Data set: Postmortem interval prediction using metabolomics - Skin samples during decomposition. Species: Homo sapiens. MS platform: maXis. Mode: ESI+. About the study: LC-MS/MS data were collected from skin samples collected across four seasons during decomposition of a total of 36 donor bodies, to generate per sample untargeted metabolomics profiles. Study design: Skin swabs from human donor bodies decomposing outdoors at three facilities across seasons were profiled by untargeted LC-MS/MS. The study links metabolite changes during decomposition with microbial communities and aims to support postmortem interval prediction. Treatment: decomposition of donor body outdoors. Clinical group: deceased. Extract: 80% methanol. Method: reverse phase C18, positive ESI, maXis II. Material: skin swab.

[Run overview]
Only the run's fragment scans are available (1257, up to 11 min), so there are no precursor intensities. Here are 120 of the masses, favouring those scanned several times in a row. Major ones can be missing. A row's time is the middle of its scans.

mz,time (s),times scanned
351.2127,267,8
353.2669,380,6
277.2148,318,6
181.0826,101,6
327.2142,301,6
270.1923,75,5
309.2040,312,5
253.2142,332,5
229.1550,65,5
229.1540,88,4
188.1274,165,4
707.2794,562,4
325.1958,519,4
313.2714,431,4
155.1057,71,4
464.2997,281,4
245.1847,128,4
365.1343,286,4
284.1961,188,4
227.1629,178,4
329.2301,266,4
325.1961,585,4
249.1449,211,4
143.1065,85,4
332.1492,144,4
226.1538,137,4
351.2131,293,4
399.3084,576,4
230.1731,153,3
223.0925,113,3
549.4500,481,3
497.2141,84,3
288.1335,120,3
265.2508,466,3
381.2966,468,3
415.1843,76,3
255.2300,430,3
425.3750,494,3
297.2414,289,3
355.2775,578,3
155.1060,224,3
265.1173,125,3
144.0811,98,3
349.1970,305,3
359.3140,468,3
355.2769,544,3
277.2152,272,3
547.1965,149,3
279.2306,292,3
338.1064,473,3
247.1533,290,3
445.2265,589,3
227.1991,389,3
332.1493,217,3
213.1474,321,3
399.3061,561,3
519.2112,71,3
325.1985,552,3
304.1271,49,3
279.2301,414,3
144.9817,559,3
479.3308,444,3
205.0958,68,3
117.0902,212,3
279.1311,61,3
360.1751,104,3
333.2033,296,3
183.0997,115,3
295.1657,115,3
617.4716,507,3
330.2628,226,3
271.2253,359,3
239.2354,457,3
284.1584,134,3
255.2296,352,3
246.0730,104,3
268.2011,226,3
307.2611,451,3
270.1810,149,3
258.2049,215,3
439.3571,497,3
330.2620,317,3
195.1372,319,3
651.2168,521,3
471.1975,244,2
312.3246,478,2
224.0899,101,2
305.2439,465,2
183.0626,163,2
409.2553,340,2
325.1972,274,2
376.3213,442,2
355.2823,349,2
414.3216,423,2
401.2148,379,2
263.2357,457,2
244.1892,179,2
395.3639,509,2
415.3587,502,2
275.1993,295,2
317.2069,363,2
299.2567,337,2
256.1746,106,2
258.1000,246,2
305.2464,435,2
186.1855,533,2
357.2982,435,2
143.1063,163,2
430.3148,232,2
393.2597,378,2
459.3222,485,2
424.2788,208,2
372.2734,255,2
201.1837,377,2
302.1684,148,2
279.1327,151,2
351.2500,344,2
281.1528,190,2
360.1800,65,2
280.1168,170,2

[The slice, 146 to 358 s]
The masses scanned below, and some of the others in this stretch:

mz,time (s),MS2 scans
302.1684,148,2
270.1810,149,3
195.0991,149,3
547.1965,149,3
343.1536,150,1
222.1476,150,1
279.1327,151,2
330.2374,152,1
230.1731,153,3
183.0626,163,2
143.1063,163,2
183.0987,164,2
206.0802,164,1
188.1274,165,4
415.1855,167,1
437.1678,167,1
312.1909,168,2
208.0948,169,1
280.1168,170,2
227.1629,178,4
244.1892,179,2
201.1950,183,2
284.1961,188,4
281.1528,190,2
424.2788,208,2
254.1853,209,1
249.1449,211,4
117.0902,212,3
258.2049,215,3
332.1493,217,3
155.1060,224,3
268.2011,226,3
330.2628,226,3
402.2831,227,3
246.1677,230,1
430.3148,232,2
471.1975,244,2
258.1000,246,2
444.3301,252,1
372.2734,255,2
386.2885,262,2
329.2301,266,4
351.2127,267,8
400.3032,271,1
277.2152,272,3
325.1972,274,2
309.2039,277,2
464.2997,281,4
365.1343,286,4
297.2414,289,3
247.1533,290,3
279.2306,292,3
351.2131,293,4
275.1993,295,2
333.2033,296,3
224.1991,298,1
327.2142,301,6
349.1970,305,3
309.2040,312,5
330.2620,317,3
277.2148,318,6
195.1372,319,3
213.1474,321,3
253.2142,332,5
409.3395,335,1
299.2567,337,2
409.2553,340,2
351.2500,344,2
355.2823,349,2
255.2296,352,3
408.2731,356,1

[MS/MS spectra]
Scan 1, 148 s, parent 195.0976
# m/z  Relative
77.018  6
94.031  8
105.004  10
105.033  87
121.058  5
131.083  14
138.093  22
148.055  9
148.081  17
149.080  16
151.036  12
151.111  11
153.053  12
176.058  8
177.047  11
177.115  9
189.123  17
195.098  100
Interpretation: Best ion formula, uncertain: C9H16NaO3+. This scan alone may not settle the call.

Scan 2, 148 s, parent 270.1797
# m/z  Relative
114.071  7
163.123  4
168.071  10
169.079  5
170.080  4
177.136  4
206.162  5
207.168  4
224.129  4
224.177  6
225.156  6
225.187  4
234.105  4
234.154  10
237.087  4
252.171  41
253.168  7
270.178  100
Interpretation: Tentative formulas, best first: C13H24N3O3+, score 0.70. The first would be C13H23N3O3 as [M+H]+. Under C13H24N3O3+: fragment formulas: 252.171 C13H22N3O2+, 224.177 C12H22N3O+, 224.129 C12H18NO3+, 170.080 C8H12NO3+, 163.123 C10H15N2+. Mass differences fit H2O to 252.171, CH2O2 to 224.177.

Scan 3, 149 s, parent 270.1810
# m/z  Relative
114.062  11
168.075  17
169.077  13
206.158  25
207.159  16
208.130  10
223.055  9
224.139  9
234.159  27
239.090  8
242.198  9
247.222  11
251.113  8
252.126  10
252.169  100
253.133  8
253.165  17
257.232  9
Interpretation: Tentative formulas, best first: C13H24N3O3+, score 0.43. Mass differences fit 2 H2O to 234.159.

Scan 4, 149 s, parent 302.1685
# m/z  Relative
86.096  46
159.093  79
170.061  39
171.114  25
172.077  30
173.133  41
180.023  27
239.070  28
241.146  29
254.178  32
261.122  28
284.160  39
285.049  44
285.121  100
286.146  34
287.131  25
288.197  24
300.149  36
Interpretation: Mass differences fit H2O to 284.160. Fragments with one fitting formula: 86.096 C5H12N+. Possible markers: 86.096 (leucine or isoleucine immonium).

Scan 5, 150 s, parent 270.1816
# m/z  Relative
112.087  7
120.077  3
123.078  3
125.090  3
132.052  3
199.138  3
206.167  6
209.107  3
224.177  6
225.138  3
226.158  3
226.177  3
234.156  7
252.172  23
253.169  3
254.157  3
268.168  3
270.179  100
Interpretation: Mass differences fit H2O to 252.172, CH2O2 to 224.177, CH2O2 + H2O to 206.167.

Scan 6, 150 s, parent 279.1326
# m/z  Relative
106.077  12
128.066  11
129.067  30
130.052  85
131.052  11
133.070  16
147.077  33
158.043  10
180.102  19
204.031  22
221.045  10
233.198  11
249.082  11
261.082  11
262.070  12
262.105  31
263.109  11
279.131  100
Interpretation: Best ion formula, uncertain: C14H19N2O4+. Class: Carboxylic acids and derivatives.

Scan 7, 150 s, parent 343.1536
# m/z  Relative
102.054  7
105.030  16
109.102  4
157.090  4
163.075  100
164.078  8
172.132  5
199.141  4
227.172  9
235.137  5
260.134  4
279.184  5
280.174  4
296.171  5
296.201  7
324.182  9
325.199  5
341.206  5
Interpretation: [M+H]+ of C20H22O5; best candidate, uncertain: Di(propylene glycol) dibenzoate, CC(COCC(C)OC(=O)c1ccccc1)OC(=O)c1ccccc1.
Chance of each structure for C20H22O5 [M+H]+: Di(propylene glycol) dibenzoate, CC(COCC(C)OC(=O)c1ccccc1)OC(=O)c1ccccc1: 0.52 | 3-(3-benzoyloxypropoxy)propyl benzoate, O=C(OCCCOCCCOC(=O)c1ccccc1)c1ccccc1: 0.05 | 2-(2-benzoyloxypropoxy)propyl benzoate, CC(COC(=O)c1ccccc1)OCC(C)OC(=O)c1ccccc1: 0.04 | 3-(2-benzoyloxypropoxy)propyl benzoate, CC(COCCCOC(=O)c1ccccc1)OC(=O)c1ccccc1: 0.03 | other: 0.36

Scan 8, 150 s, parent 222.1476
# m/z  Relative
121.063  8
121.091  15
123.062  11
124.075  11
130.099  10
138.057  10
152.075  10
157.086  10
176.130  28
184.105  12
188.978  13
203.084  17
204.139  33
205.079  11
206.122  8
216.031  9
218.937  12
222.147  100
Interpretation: Assigned ions: 204.139 C13H18NO+, 138.057 C7H8NO2+, 124.075 C7H10NO+. Best ion formula, uncertain: C13H20NO2+.

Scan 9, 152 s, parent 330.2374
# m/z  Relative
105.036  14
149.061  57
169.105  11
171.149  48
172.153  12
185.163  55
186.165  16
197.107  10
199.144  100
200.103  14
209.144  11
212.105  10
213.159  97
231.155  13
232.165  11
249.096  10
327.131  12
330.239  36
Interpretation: Tentative formulas, best first: C16H32N3O4+, score 0.41.

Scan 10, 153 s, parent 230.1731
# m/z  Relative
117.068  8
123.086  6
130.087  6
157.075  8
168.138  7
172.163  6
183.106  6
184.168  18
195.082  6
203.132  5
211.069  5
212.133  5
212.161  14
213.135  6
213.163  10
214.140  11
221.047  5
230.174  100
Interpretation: Best ion formula, uncertain: C12H24NO3+.

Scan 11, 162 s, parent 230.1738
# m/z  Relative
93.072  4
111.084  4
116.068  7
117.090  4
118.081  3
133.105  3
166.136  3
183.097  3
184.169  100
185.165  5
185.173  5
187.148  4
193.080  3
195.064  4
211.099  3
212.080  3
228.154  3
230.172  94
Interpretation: Tentative formulas, best first: C12H24NO3+, score 0.43. Mass differences fit CH2O2 to 184.169.

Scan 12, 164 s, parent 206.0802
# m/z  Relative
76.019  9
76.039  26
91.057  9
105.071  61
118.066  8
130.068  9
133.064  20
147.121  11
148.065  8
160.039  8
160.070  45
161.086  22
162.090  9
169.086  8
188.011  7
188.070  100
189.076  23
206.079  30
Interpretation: Assigned product ions: 188.070 C11H10NO2+, 105.071 C8H9+. C11H12NO3+; most likely C11H11NO3 as [M+H]+. No structure assigned.

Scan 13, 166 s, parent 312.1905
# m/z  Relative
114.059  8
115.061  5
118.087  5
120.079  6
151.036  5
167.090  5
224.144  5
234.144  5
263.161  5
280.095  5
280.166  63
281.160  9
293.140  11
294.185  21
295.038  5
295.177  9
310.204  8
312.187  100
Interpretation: Mass differences fit CH4O to 280.166. Fragments with one fitting formula: 118.087 C5H12NO2+.

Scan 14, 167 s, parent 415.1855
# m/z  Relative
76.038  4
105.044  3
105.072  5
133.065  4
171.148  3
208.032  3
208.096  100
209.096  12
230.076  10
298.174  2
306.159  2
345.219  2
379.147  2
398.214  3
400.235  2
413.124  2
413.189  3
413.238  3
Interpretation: [2M+H]+ of C11H13NO3, probably Phenylpropionylglycine, O=C(O)CNC(=O)CCc1ccccc1. This ion alone may not settle the call.

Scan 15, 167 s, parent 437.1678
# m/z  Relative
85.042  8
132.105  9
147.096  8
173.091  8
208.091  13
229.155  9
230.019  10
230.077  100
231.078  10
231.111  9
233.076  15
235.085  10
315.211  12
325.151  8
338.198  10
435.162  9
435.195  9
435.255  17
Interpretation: Elutes with scan 14, and together they fit one molecule, C11H13NO3, as [2M+H]+ there and [2M+Na]+ here. [2M+Na]+ of C11H13NO3, probably Phenylpropionylglycine, O=C(O)CNC(=O)CCc1ccccc1. Class: Carboxylic acids and derivatives. This ion alone may not settle the call.

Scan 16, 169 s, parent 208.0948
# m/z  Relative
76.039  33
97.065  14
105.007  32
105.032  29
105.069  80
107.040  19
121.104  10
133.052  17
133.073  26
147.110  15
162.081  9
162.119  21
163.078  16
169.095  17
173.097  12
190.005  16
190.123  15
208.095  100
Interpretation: Elutes with scan 14, and together they fit one molecule, C11H13NO3, as [2M+H]+ there and [M+H]+ here. [M+H]+ of C11H13NO3, probably Phenylpropionylglycine, O=C(O)CNC(=O)CCc1ccccc1. Class: Carboxylic acids and derivatives. This scan alone may not settle the call.
Chance of each structure for C11H13NO3 [M+H]+: Phenylpropionylglycine, O=C(O)CNC(=O)CCc1ccccc1: 0.88 | other: 0.12

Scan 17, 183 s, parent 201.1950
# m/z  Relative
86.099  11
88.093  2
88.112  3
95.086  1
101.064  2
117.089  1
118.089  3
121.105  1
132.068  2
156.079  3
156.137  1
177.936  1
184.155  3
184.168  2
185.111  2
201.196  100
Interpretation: Mass differences fit NH3 to 184.168. Fragments with one fitting formula: 88.112 C5H14N+.

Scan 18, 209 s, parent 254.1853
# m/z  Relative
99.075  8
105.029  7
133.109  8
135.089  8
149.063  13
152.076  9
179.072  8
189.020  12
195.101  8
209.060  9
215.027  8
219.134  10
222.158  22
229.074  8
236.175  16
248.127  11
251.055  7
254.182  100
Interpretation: Mass differences fit H2O to 236.175.

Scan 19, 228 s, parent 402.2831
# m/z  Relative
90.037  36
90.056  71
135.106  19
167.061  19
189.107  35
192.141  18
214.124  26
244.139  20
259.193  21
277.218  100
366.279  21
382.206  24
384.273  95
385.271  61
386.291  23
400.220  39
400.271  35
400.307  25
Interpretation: Mass differences fit H2O to 384.273. Fragments with one fitting formula: 90.056 C3H8NO2+.

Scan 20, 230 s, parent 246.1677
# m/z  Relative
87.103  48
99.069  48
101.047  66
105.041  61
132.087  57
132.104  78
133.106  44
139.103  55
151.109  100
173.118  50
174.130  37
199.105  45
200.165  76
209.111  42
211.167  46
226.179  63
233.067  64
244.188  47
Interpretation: No annotation.

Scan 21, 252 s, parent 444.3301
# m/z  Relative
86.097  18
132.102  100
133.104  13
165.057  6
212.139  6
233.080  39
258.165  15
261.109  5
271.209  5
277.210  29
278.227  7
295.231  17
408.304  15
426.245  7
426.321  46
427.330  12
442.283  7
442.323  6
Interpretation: Fragments: 426.321 C24H44NO5+, 132.102 C6H14NO2+, 86.097 C5H12N+. Best ion formula, uncertain: C24H46NO6+.

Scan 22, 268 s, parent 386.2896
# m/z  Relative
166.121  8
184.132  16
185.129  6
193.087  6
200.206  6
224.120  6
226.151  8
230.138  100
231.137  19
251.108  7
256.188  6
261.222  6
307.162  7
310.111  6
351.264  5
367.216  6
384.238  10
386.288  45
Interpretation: Assigned ions: 230.138 C11H20NO4+, 184.132 C10H18NO2+. Best ion formula, uncertain: C21H40NO5+.
Chance of each structure: Carboprost, CCCCCC(C)(O)C=CC1C(O)CC(O)C1CC=CCCCC(=O)O as [M+NH4]+: 0.07 | CCCCCCCOC1C(C(O)CN2CCCCC2)OC2OC(C)(C)OC21 as [M+H]+: 0.03 | other: 0.90

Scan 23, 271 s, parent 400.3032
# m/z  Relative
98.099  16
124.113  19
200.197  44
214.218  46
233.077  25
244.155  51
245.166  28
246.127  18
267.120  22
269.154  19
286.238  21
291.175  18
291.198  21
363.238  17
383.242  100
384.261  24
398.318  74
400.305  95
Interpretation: Fragments with one fitting formula: 124.113 C8H14N+.

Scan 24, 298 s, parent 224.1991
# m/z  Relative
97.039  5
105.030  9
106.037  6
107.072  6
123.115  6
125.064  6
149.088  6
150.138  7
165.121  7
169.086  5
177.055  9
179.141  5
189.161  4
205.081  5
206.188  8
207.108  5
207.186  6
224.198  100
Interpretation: Mass differences fit H2O to 206.188, H2O + NH3 to 189.161, C2H7N to 179.141.

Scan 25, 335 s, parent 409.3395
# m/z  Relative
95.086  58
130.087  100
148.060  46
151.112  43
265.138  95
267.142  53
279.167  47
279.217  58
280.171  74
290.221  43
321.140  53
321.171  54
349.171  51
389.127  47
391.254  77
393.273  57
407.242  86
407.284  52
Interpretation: Best ion formula, uncertain: C24H45N2O3+. This scan alone may not settle the call.

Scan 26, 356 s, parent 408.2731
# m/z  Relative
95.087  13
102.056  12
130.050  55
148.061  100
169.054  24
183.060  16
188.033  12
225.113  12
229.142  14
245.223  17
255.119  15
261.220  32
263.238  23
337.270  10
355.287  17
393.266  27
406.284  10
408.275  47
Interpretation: Peaks explained: 261.220 C18H29O+, 148.061 C5H10NO4+, 130.050 C5H8NO3+. C23H38NO5+; most likely C23H37NO5 as [M+H]+. No structure assigned. Class: Carboxylic acids and derivatives.

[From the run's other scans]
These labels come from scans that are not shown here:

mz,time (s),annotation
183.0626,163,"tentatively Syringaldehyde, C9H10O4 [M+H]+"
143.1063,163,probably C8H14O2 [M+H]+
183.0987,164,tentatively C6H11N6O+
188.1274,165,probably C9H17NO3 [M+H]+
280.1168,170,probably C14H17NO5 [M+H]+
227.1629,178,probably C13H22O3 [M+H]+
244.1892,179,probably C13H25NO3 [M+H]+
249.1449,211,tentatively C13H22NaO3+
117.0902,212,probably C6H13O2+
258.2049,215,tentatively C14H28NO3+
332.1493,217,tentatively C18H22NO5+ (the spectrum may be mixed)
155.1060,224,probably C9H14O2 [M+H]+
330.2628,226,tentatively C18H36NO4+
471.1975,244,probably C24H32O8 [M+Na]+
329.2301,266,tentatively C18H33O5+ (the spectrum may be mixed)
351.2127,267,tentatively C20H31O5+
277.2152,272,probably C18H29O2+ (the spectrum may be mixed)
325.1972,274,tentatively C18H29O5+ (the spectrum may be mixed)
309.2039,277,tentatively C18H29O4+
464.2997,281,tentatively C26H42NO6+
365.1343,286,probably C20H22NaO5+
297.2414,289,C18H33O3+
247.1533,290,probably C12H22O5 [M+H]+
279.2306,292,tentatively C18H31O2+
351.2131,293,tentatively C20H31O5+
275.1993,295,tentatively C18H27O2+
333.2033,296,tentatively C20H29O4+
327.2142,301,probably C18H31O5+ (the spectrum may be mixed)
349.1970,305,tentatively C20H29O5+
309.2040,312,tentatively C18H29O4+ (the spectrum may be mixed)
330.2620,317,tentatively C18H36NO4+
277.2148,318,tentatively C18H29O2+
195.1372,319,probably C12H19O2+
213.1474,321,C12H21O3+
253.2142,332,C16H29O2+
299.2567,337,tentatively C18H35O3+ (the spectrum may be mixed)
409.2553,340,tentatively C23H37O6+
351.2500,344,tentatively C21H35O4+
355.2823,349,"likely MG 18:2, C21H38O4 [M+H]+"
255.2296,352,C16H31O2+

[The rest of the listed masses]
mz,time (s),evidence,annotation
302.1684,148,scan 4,unlabelled
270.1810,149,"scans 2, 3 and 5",unlabelled
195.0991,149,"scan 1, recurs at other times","tentatively C9H16NaO3+ (perhaps background, or a peak's tail)"
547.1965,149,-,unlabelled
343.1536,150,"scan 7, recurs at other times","tentatively Di(propylene glycol) dibenzoate, C20H22O5 [M+H]+, usually a lab contaminant (perhaps background, or a peak's tail)"
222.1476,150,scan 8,tentatively C13H20NO2+
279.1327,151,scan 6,tentatively C14H19N2O4+
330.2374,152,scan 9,unlabelled
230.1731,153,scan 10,tentatively C12H24NO3+
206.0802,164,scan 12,probably C11H11NO3 [M+H]+
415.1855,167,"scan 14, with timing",probably [2M+H]+ of the molecule that gives 208.0948 (likely Phenylpropionylglycine)
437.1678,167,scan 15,"likely Phenylpropionylglycine, C11H13NO3 [2M+Na]+"
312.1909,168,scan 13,unlabelled
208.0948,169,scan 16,"likely Phenylpropionylglycine, C11H13NO3 [M+H]+"
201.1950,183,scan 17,unlabelled
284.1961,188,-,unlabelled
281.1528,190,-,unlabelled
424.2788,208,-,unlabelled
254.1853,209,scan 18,unlabelled
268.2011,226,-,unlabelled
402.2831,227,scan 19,unlabelled
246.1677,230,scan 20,unlabelled
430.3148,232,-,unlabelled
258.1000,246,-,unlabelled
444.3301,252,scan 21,tentatively C24H46NO6+
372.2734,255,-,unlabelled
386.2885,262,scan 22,tentatively C21H40NO5+
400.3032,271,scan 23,unlabelled
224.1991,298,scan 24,unlabelled
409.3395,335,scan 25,tentatively C24H45N2O3+
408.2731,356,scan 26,probably C23H37NO5 [M+H]+

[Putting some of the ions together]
- At 169 s, 2 masses probably come from one molecule, likely Phenylpropionylglycine (C11H13NO3): 208.0948 [M+H]+ and 415.1855 [2M+H]+.